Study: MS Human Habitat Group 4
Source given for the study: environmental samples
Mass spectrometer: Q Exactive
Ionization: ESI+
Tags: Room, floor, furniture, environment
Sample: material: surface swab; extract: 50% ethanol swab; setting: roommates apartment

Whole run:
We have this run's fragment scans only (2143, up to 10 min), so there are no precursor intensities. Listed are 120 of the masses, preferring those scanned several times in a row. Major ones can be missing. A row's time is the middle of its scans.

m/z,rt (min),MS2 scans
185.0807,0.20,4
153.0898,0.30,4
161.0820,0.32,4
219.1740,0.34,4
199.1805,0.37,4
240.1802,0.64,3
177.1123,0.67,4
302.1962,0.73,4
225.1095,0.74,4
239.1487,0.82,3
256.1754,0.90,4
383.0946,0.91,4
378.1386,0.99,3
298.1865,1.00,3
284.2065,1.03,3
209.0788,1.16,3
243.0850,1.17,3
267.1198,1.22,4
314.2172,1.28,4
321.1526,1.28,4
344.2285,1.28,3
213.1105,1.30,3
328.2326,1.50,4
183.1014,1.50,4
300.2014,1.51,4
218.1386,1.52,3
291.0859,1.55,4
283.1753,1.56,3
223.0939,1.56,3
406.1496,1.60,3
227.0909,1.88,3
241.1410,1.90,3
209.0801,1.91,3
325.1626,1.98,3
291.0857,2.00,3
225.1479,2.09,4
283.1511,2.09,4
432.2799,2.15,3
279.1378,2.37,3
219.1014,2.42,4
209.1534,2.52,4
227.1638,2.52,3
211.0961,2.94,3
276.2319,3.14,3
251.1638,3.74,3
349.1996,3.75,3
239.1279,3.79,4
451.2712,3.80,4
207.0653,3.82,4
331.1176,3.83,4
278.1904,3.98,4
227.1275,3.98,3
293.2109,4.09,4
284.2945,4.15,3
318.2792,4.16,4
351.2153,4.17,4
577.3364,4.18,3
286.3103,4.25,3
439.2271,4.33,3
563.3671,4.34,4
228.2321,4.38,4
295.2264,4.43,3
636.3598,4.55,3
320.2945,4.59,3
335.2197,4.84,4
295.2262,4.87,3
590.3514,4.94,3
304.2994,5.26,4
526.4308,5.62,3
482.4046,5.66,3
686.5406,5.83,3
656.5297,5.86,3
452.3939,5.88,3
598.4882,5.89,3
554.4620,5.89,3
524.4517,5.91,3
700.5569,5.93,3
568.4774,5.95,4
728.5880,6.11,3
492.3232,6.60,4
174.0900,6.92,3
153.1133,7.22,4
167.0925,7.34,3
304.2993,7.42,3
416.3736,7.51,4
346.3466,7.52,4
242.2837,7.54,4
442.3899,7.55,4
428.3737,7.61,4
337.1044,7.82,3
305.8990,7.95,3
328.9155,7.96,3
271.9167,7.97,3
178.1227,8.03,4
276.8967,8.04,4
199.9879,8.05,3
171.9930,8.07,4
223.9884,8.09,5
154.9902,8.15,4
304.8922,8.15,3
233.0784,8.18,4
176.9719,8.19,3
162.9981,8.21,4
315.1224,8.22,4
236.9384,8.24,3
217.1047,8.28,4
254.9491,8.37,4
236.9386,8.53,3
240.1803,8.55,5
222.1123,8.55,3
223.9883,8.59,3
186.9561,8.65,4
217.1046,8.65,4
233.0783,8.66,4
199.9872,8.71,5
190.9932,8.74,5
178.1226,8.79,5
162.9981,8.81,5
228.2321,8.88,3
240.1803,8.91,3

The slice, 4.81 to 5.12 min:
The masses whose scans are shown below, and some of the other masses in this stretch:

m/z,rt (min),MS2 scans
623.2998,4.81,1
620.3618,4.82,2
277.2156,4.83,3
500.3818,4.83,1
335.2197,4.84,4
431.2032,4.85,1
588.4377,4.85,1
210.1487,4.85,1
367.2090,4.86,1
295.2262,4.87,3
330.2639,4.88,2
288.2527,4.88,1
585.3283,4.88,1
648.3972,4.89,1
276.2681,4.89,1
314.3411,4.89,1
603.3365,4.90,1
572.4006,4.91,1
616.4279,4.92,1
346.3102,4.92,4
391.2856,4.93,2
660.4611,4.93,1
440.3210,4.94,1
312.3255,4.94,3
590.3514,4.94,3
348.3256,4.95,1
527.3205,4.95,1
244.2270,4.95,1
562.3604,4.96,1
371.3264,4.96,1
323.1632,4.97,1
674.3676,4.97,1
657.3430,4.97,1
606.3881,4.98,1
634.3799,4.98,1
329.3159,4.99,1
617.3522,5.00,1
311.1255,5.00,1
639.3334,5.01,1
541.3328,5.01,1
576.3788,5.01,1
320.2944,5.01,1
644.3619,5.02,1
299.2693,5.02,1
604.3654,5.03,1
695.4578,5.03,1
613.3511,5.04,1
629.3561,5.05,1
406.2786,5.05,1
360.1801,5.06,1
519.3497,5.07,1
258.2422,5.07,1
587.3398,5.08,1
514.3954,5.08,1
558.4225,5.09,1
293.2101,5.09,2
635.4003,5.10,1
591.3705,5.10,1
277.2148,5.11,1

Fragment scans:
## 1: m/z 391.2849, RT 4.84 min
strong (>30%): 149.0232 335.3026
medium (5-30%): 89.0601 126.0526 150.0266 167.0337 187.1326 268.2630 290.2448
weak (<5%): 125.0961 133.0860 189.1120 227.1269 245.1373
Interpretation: Ion C24H39O4+, likely [M+H]+ of C24H38O4; structure open. Class: Benzene and substituted derivatives.
Peak assignments:
- 149.0232: C8H5O3+
- 167.0337: C8H7O4+
- 187.1326: C10H19O3+

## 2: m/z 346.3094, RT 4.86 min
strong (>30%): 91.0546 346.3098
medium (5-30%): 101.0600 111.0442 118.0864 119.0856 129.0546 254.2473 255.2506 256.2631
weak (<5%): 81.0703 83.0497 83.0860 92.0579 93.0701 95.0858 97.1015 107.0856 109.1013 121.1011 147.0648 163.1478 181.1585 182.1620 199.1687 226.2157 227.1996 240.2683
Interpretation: The ion is C23H40NO+.
Peak assignments:
- 81.0703: C6H9+
- 83.0860: C6H11+
- 91.0546: C7H7+
- 95.0858: C7H11+
- 107.0856: C8H11+
- 109.1013: C8H13+
- 119.0856: C9H11+
- 163.1478: C12H19+ (C11H21NO lost)
- 181.1585: C12H21O+ (C11H19N lost)
- 226.2157: C14H28NO+ (C9H12 lost)
- 240.2683: C16H34N+ (C7H6O lost)
- 254.2473: C16H32NO+ (C7H8 lost)
- 256.2631: C16H34NO+ (C7H6 lost)
- 346.3098: precursor

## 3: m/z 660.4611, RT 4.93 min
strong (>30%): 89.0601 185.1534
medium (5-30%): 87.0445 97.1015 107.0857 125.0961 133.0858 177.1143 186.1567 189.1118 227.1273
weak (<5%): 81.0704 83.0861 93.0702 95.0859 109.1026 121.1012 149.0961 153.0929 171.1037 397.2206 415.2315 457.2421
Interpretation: Tentative composition C35H67NO8P+. This spectrum alone may not be enough to confirm it.
Peak assignments:
- 81.0704: C6H9+
- 87.0445: C4H7O2+
- 97.1015: C7H13+
- 107.0857: C8H11+
- 121.1012: C9H13+
- 125.0961: C8H13O+
- 185.1534: C11H21O2+
- 189.1118: C9H17O4+
- 227.1273: C12H19O4+

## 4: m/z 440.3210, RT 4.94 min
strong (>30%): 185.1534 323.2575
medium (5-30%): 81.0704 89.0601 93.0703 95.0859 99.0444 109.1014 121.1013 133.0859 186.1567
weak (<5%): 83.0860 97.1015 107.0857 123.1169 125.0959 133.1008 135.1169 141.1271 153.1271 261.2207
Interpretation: Ion C21H46NO8+, likely [M+NH4]+ of C21H42O8; structure open. Class: Fatty Acyls.
Peak assignments:
- 81.0704: C6H9+
- 83.0860: C6H11+
- 89.0601: C4H9O2+
- 93.0703: C7H9+
- 95.0859: C7H11+
- 97.1015: C7H13+
- 99.0444: C5H7O2+
- 107.0857: C8H11+
- 109.1014: C8H13+
- 121.1013: C9H13+
- 123.1169: C9H15+
- 135.1169: C10H15+
- 141.1271: C9H17O+
- 185.1534: C11H21O2+
- 261.2207: C18H29O+
- 323.2575: C20H35O3+
Ranked candidates for C21H42O8 [M+NH4]+:
- CCCCCCCCC(=O)OCCOCCOCCOCCOCCOCCO: 51%
- something else: 49%

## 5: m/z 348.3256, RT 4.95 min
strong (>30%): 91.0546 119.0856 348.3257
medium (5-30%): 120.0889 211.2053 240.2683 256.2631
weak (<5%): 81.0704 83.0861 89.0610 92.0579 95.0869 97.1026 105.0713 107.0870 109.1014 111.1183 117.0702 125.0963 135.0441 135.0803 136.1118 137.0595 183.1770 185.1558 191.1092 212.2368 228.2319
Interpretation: The ion is C23H42NO+. Class: Benzene and substituted derivatives.
Peak assignments:
- 81.0704: C6H9+
- 83.0861: C6H11+
- 91.0546: C7H7+
- 109.1014: C8H13+
- 117.0702: C9H9+
- 119.0856: C9H11+
- 125.0963: C8H13O+
- 135.0803: C9H11O+
- 136.1118: C9H14N+
- 211.2053: C14H27O+ (C9H15N lost)
- 212.2368: C14H30N+ (C9H12O lost)
- 228.2319: C14H30NO+ (C9H12 lost)
- 240.2683: C16H34N+ (C7H8O lost)
- 256.2631: C16H34NO+ (C7H8 lost)
- 348.3257: precursor
Ranked candidates for C23H42NO [M]+:
- CCCCCCCCCCCC(O)CC[N+](C)(C)Cc1ccccc1 (in silico): 7%
- CCCCCCCCCCCCC(O)C[N+](C)(C)Cc1ccccc1 (in silico): 3%
- something else: 90%

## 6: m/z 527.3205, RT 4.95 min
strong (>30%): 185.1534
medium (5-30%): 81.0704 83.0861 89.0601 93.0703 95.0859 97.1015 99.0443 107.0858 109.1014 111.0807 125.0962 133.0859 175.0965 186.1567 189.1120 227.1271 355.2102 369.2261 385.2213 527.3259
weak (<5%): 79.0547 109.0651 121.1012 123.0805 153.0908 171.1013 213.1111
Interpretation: Formula candidates: C28H47O9+ 0.78. Assuming C28H47O9+: fragments: 385.2213 C20H33O7+, 369.2261 C20H33O6+, 355.2102 C19H31O6+, 227.1271 C12H19O4+, 189.1120 C9H17O4+, 185.1534 C11H21O2+, 175.0965 C8H15O4+, 153.0908 C9H13O2+, 125.0962 C8H13O+, 123.0805 C8H11O+, 111.0807 C7H11O+, 109.1014 C8H13+, 107.0858 C8H11+, 99.0443 C5H7O2+, 97.1015 C7H13+, 95.0859 C7H11+, 93.0703 C7H9+, 89.0601 C4H9O2+, 83.0861 C6H11+, 81.0704 C6H9+, 79.0547 C6H7+.

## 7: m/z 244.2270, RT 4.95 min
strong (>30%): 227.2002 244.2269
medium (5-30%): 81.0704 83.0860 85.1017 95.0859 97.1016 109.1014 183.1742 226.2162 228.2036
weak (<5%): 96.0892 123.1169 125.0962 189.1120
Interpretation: Tentatively N-(3-hydroxypropyl)undecanamide, CCCCCCCCCCC(=O)NCCCO or a related isomer (C14H29NO2, [M+H]+). Class: Organonitrogen compounds.
Peak assignments:
- 81.0704: C6H9+
- 83.0860: C6H11+ (C8H19NO2 lost)
- 85.1017: C6H13+ (C8H17NO2 lost)
- 95.0859: C7H11+
- 97.1016: C7H13+ (C7H17NO2 lost)
- 109.1014: C8H13+
- 123.1169: C9H15+
- 125.0962: C8H13O+
- 183.1742: C12H23O+ (C2H7NO lost)
- 226.2162: C14H28NO+ (H2O lost)
- 227.2002: C14H27O2+ (NH3 lost)
- 244.2269: precursor

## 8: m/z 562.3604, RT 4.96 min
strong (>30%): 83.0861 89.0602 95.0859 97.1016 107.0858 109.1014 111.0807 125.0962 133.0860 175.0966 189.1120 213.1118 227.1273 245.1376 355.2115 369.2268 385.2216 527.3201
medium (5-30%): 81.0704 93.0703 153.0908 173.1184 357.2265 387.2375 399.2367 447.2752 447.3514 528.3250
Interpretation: Tentative composition C28H52NO10+.
Peak assignments:
- 81.0704: C6H9+
- 83.0861: C6H11+
- 89.0602: C4H9O2+
- 93.0703: C7H9+
- 95.0859: C7H11+
- 97.1016: C7H13+
- 107.0858: C8H11+
- 109.1014: C8H13+
- 111.0807: C7H11O+
- 125.0962: C8H13O+
- 153.0908: C9H13O2+
- 175.0966: C8H15O4+
- 189.1120: C9H17O4+
- 213.1118: C11H17O4+
- 227.1273: C12H19O4+
- 245.1376: C12H21O5+
- 355.2115: C19H31O6+
- 357.2265: C19H33O6+
- 369.2268: C20H33O6+ (C8H19NO4 lost)
- 385.2216: C20H33O7+ (C8H19NO3 lost)
- 387.2375: C20H35O7+ (C8H17NO3 lost)
- 399.2367: C21H35O7+ (C7H17NO3 lost)
- 447.2752: C26H39O6+
- 527.3201: C28H47O9+ (H2O + NH3 lost)

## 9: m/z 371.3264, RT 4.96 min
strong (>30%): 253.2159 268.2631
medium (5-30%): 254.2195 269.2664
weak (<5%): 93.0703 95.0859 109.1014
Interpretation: The ion is C21H43N2O3+.
Peak assignments:
- 93.0703: C7H9+
- 95.0859: C7H11+
- 253.2159: C16H29O2+ (C5H14N2O lost)
- 268.2631: C17H34NO+ (C4H9NO2 lost)

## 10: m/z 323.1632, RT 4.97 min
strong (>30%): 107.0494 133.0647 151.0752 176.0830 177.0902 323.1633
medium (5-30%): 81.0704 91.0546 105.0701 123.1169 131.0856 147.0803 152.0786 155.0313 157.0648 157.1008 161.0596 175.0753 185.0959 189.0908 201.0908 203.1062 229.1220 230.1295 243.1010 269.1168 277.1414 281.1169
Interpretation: Losses from the precursor: C3H6 to 281.1169. Formula candidates: C21H23O3+ 0.64; C16H24ClN4O+ 0.09. Assuming C21H23O3+: assigned ions: 281.1169 C18H17O3+, 269.1168 C17H17O3+, 243.1010 C15H15O3+, 229.1220 C15H17O2+, 203.1062 C13H15O2+, 201.0908 C13H13O2+, 189.0908 C12H13O2+, 185.0959 C13H13O+, 177.0902 C11H13O2+, 175.0753 C11H11O2+, 161.0596 C10H9O2+, 157.1008 C12H13+, 157.0648 C11H9O+, 151.0752 C9H11O2+, 147.0803 C10H11O+, 133.0647 C9H9O+, 131.0856 C10H11+, 123.1169 C9H15+, 107.0494 C7H7O+, 105.0701 C8H9+, 91.0546 C7H7+, 81.0704 C6H9+.

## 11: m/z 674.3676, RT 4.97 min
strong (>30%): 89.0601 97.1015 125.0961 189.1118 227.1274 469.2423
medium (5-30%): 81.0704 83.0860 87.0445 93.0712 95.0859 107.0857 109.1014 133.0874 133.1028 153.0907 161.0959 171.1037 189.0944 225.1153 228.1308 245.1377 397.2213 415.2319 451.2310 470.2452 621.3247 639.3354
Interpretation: Small ions: 125.0961 C8H13O+, 109.1014 C8H13+, 107.0857 C8H11+, 97.1015 C7H13+, 95.0859 C7H11+, 89.0601 C4H9O2+, 87.0445 C4H7O2+, 83.0860 C6H11+, 81.0704 C6H9+. Possible markers: 89.0601 (polyethylene glycol unit).

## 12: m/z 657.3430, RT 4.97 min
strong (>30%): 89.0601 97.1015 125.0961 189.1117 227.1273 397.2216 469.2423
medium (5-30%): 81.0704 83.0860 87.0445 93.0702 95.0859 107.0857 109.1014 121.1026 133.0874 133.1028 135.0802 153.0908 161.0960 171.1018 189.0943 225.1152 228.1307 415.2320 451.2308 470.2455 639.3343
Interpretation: Tentative composition C31H54NaO13+. Another ion of the same compound would help confirm this.
Peak assignments:
- 81.0704: C6H9+
- 83.0860: C6H11+
- 87.0445: C4H7O2+
- 89.0601: C4H9O2+
- 93.0702: C7H9+
- 95.0859: C7H11+
- 97.1015: C7H13+
- 107.0857: C8H11+
- 109.1014: C8H13+
- 125.0961: C8H13O+
- 135.0802: C9H11O+
- 153.0908: C9H13O2+
- 161.0960: C11H13O+
- 171.1018: C9H15O3+
- 189.1117: C9H17O4+
- 227.1273: C12H19O4+
- 397.2216: C21H33O7+
- 451.2308: C22H36NaO8+
- 639.3343: C31H52NaO12+ (H2O lost)

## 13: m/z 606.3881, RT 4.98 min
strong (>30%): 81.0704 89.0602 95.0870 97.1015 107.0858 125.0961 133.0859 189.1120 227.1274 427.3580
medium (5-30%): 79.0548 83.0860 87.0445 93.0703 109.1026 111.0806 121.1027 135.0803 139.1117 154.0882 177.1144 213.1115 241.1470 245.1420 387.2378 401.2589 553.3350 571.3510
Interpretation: Losses from the precursor: H2O + NH3 to 571.3510. Small ions: 139.1117 C9H15O+, 135.0803 C9H11O+, 125.0961 C8H13O+, 111.0806 C7H11O+, 107.0858 C8H11+, 97.1015 C7H13+, 93.0703 C7H9+, 89.0602 C4H9O2+, 87.0445 C4H7O2+, 83.0860 C6H11+, 81.0704 C6H9+, 79.0548 C6H7+. Possible markers: 89.0602 (polyethylene glycol unit).

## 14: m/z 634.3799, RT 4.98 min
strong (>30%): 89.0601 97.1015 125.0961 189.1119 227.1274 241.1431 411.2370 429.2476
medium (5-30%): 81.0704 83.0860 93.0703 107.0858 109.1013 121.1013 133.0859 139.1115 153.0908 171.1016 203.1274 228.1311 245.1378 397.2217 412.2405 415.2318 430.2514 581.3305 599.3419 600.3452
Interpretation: Tentative composition C31H56NO12+.
Peak assignments:
- 81.0704: C6H9+
- 83.0860: C6H11+
- 89.0601: C4H9O2+
- 93.0703: C7H9+
- 97.1015: C7H13+
- 107.0858: C8H11+
- 109.1013: C8H13+
- 121.1013: C9H13+
- 125.0961: C8H13O+
- 139.1115: C9H15O+
- 153.0908: C9H13O2+
- 171.1016: C9H15O3+
- 189.1119: C9H17O4+
- 203.1274: C10H19O4+
- 227.1274: C12H19O4+
- 241.1431: C13H21O4+
- 245.1378: C12H21O5+
- 397.2217: C21H33O7+
- 411.2370: C22H35O7+
- 415.2318: C21H35O8+
- 429.2476: C22H37O8+
- 581.3305: C31H49O10+ (2 H2O + NH3 lost)
- 599.3419: C31H51O11+ (H2O + NH3 lost)

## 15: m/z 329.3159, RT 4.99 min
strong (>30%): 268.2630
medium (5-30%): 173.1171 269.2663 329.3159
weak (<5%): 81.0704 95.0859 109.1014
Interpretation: Tentatively N,N-dimethyl-3-(tetradecanoylamino)propan-1-amine oxide, CCCCCCCCCCCCCC(=O)NCCC[N+](C)(C)[O-] or a related isomer (C19H40N2O2, [M+H]+). Class: Fatty Acyls.
Peak assignments:
- 109.1014: C8H13+
- 268.2630: C17H34NO+ (C2H7NO lost)
- 329.3159: precursor

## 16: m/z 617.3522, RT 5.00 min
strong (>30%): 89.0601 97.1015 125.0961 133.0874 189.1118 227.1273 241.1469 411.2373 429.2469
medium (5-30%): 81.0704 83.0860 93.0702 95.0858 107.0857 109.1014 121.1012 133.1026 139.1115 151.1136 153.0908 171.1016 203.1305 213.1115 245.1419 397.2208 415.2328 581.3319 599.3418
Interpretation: Tentative composition C31H53O12+.
Peak assignments:
- 81.0704: C6H9+
- 83.0860: C6H11+
- 89.0601: C4H9O2+
- 93.0702: C7H9+
- 95.0858: C7H11+
- 97.1015: C7H13+
- 107.0857: C8H11+
- 109.1014: C8H13+
- 121.1012: C9H13+
- 125.0961: C8H13O+
- 139.1115: C9H15O+
- 153.0908: C9H13O2+
- 171.1016: C9H15O3+
- 189.1118: C9H17O4+
- 213.1115: C11H17O4+
- 227.1273: C12H19O4+
- 397.2208: C21H33O7+
- 411.2373: C22H35O7+
- 415.2328: C21H35O8+
- 429.2469: C22H37O8+ (C9H16O4 lost)
- 581.3319: C31H49O10+ (2 H2O lost)
- 599.3418: C31H51O11+ (H2O lost)

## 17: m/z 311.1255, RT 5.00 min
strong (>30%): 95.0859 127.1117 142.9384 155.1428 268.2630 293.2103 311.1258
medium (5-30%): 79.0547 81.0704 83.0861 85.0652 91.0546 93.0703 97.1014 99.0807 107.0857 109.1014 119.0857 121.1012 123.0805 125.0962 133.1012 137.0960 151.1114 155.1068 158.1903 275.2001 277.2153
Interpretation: Small ions: 155.1428 C10H19O+, 155.1068 C9H15O2+, 137.0960 C9H13O+, 127.1117 C8H15O+, 125.0962 C8H13O+, 123.0805 C8H11O+, 121.1012 C9H13+, 119.0857 C9H11+, 109.1014 C8H13+, 107.0857 C8H11+, 99.0807 C6H11O+, 97.1014 C7H13+, 95.0859 C7H11+, 93.0703 C7H9+, 91.0546 C7H7+, 85.0652 C5H9O+, 83.0861 C6H11+, 81.0704 C6H9+, 79.0547 C6H7+.

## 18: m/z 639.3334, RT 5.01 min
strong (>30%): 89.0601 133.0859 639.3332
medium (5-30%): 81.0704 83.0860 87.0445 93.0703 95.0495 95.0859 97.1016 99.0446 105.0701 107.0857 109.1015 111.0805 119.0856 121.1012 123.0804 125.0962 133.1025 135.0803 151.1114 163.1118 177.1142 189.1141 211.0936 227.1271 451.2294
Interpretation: Tentative composition C31H52NaO12+.
Peak assignments:
- 81.0704: C6H9+
- 83.0860: C6H11+
- 87.0445: C4H7O2+
- 89.0601: C4H9O2+
- 93.0703: C7H9+
- 95.0495: C6H7O+
- 95.0859: C7H11+
- 97.1016: C7H13+
- 99.0446: C5H7O2+
- 105.0701: C8H9+
- 107.0857: C8H11+
- 109.1015: C8H13+
- 111.0805: C7H11O+
- 119.0856: C9H11+
- 121.1012: C9H13+
- 123.0804: C8H11O+
- 125.0962: C8H13O+
- 135.0803: C9H11O+
- 151.1114: C10H15O+
- 163.1118: C11H15O+
- 211.0936: C9H16NaO4+
- 227.1271: C12H19O4+
- 451.2294: C22H36NaO8+ (C9H16O4 lost)
- 639.3332: precursor

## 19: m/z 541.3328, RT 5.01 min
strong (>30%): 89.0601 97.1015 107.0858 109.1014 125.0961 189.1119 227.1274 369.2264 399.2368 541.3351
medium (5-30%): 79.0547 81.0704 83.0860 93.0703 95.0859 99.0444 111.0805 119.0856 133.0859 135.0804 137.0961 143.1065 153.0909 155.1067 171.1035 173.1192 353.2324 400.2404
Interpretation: Tentative composition C27H50NaO9+. This spectrum alone may not be enough to confirm it.
Peak assignments:
- 79.0547: C6H7+
- 81.0704: C6H9+
- 83.0860: C6H11+
- 89.0601: C4H9O2+
- 93.0703: C7H9+
- 95.0859: C7H11+
- 97.1015: C7H13+
- 99.0444: C5H7O2+
- 107.0858: C8H11+
- 109.1014: C8H13+
- 111.0805: C7H11O+
- 119.0856: C9H11+
- 125.0961: C8H13O+
- 135.0804: C9H11O+
- 137.0961: C9H13O+
- 143.1065: C8H15O2+
- 153.0909: C9H13O2+
- 155.1067: C9H15O2+
- 189.1119: C9H17O4+
- 227.1274: C12H19O4+
- 353.2324: C20H33O5+
- 369.2264: C20H33O6+
- 541.3351: precursor
Ranked candidates for C27H50O9 [M+Na]+:
- CCCCCCCCC(CC(=O)O)OC(=O)CC(CCCCCCC)OC1OC(C)C(O)C(O)C1O (in silico): 9%
- CCCCCCCC(CC(=O)OC)OC(=O)CC(CCCCCCC)OC1OC(C)C(O)C(O)C1O (in silico): 3%
- something else: 88%

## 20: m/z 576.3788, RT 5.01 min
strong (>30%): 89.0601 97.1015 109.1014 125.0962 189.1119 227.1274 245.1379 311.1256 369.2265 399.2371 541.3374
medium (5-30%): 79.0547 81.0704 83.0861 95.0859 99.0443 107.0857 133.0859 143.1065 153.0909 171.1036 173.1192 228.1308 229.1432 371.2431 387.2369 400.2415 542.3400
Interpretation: Small ions: 143.1065 C8H15O2+, 125.0962 C8H13O+, 109.1014 C8H13+, 107.0857 C8H11+, 99.0443 C5H7O2+, 97.1015 C7H13+, 95.0859 C7H11+, 89.0601 C4H9O2+, 83.0861 C6H11+, 81.0704 C6H9+, 79.0547 C6H7+. Possible markers: 89.0601 (polyethylene glycol unit).

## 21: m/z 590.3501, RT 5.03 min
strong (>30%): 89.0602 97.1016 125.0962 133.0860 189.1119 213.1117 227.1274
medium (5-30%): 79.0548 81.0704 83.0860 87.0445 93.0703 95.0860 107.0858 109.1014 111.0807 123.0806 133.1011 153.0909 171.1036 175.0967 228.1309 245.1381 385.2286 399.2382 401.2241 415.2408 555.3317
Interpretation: Tentative composition C29H52NO11+. This scan alone may not settle the call.
Peak assignments:
- 79.0548: C6H7+
- 81.0704: C6H9+
- 83.0860: C6H11+
- 87.0445: C4H7O2+
- 89.0602: C4H9O2+
- 93.0703: C7H9+
- 95.0860: C7H11+
- 97.1016: C7H13+
- 107.0858: C8H11+
- 109.1014: C8H13+
- 111.0807: C7H11O+
- 123.0806: C8H11O+
- 125.0962: C8H13O+
- 153.0909: C9H13O2+
- 171.1036: C12H13N+•
- 175.0967: C8H15O4+
- 189.1119: C9H17O4+
- 213.1117: C11H17O4+
- 227.1274: C12H19O4+
- 245.1381: C12H21O5+
- 399.2382: C21H35O7+ (C8H17NO4 lost)

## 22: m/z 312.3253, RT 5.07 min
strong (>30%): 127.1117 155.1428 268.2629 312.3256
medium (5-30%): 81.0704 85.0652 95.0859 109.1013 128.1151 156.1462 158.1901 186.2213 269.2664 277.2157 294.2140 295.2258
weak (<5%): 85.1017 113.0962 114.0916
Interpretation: The ion is C20H42NO+.
Peak assignments:
- 81.0704: C6H9+
- 85.0652: C5H9O+
- 85.1017: C6H13+
- 95.0859: C7H11+
- 109.1013: C8H13+
- 114.0916: C6H12NO+ (C14H30 lost)
- 127.1117: C8H15O+ (C12H27N lost)
- 155.1428: C10H19O+ (C10H23N lost)
- 158.1901: C10H24N+ (C10H18O lost)
- 186.2213: C12H28N+ (C8H14O lost)
- 268.2629: C17H34NO+ (C3H8 lost)
- 312.3256: precursor

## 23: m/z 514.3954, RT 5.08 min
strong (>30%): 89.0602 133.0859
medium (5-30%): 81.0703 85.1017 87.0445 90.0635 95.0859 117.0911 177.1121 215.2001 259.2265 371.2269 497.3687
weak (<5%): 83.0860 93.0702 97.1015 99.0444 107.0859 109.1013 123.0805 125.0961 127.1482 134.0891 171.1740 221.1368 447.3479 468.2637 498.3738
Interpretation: Tentatively CCCCCCCCCOCCOCCOCCOCCOCCOCCOCCOCCO (C25H52O9, [M+NH4]+). Class: Organooxygen compounds.
Peak assignments:
- 81.0703: C6H9+
- 83.0860: C6H11+
- 85.1017: C6H13+
- 87.0445: C4H7O2+
- 89.0602: C4H9O2+
- 93.0702: C7H9+
- 95.0859: C7H11+
- 107.0859: C8H11+
- 109.1013: C8H13+
- 117.0911: C6H13O2+
- 125.0961: C8H13O+
- 171.1740: C11H23O+
- 177.1121: C8H17O4+
- 215.2001: C13H27O2+
- 259.2265: C15H31O3+
- 371.2269: C16H35O9+ (C9H21N lost)
- 497.3687: C25H53O9+ (NH3 lost)
Ranked candidates for C25H52O9 [M+NH4]+:
- CCCCCCCCCOCCOCCOCCOCCOCCOCCOCCOCCO: 62%
- something else: 38%

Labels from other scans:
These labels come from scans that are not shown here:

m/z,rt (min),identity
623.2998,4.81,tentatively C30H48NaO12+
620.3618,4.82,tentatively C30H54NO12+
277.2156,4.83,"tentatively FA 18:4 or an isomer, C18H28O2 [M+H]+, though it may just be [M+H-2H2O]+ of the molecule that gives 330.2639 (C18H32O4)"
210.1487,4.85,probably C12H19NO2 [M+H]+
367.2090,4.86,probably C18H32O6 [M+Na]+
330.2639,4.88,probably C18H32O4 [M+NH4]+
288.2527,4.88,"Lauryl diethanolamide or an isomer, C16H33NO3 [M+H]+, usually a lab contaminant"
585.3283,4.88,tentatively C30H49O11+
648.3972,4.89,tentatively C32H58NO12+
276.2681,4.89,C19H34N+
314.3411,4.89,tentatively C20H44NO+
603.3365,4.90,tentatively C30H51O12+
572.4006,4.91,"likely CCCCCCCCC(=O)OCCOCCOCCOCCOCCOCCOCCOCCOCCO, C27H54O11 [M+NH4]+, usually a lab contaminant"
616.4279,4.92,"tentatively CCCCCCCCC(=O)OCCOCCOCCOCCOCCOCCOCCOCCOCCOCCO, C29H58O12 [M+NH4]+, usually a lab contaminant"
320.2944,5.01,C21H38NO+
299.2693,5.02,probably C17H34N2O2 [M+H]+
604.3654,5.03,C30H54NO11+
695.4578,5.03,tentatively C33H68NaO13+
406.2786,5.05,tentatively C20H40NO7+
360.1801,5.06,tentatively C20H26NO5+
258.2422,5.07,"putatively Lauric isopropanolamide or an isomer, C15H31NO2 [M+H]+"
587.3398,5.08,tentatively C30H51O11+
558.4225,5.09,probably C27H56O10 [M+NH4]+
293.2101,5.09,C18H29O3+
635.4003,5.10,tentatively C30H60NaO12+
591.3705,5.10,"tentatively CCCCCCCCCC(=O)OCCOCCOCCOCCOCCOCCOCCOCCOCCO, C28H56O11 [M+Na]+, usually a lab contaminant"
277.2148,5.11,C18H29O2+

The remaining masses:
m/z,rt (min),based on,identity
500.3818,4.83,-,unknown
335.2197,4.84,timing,probably [M+Na]+ of the molecule that gives 330.2639 (C18H32O4)
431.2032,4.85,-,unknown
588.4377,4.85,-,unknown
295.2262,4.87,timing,probably [M+H-H2O]+ of the molecule that gives 330.2639 (C18H32O4)
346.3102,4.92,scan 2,C23H40NO+
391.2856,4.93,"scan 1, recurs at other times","probably C24H38O4 [M+H]+ (perhaps background, or a peak's tail)"
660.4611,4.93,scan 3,tentatively C35H67NO8P+
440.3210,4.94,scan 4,probably C21H42O8 [M+NH4]+
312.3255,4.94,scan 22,C20H42NO+
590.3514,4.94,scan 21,tentatively C29H52NO11+
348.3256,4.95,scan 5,C23H42NO+
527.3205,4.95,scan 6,unknown
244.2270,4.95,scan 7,"tentatively N-(3-hydroxypropyl)undecanamide or an isomer, C14H29NO2 [M+H]+"
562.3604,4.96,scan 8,tentatively C28H52NO10+
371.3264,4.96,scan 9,C21H43N2O3+
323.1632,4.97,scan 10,unknown
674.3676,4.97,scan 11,unknown
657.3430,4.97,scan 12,tentatively C31H54NaO13+
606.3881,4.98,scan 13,unknown
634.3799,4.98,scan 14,tentatively C31H56NO12+
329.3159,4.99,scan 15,"tentatively N,N-dimethyl-3-(tetradecanoylamino)propan-1-amine oxide or an isomer, C19H40N2O2 [M+H]+, usually a lab contaminant"
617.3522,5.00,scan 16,tentatively C31H53O12+
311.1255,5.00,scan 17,unknown
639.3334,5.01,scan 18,tentatively C31H52NaO12+
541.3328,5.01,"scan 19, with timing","tentatively C27H50NaO9+, though it may just be [M+2Na-H]+ of the molecule that gives 514.3954 (tentatively CCCCCCCCCOCCOCCOCCOCCOCCOCCOCCOCCO), usually a lab contaminant"
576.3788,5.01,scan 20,unknown
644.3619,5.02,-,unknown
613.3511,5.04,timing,"probably [M+2Na-H]+ of the molecule that gives 591.3705 (tentatively CCCCCCCCCC(=O)OCCOCCOCCOCCOCCOCCOCCOCCOCCO), usually a lab contaminant"
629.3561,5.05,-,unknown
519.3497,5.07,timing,"probably [M+Na]+ of the molecule that gives 514.3954 (tentatively CCCCCCCCCOCCOCCOCCOCCOCCOCCOCCOCCO), usually a lab contaminant"
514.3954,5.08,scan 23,"tentatively CCCCCCCCCOCCOCCOCCOCCOCCOCCOCCOCCO, C25H52O9 [M+NH4]+, usually a lab contaminant"

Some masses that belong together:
- At 4.88 min, 3 masses probably come from one molecule, C18H32O4: 330.2639 [M+NH4]+, 335.2197 [M+Na]+ and 295.2262 [M+H-H2O]+.
- At 5.08 min, 2 masses probably come from one molecule, tentatively CCCCCCCCCOCCOCCOCCOCCOCCOCCOCCOCCO (C25H52O9), usually a lab contaminant: 514.3954 [M+NH4]+ and 519.3497 [M+Na]+.
- At 5.10 min, 2 masses probably come from one molecule, tentatively CCCCCCCCCC(=O)OCCOCCOCCOCCOCCOCCOCCOCCOCCO (C28H56O11), usually a lab contaminant: 591.3705 [M+Na]+ and 613.3511 [M+2Na-H]+.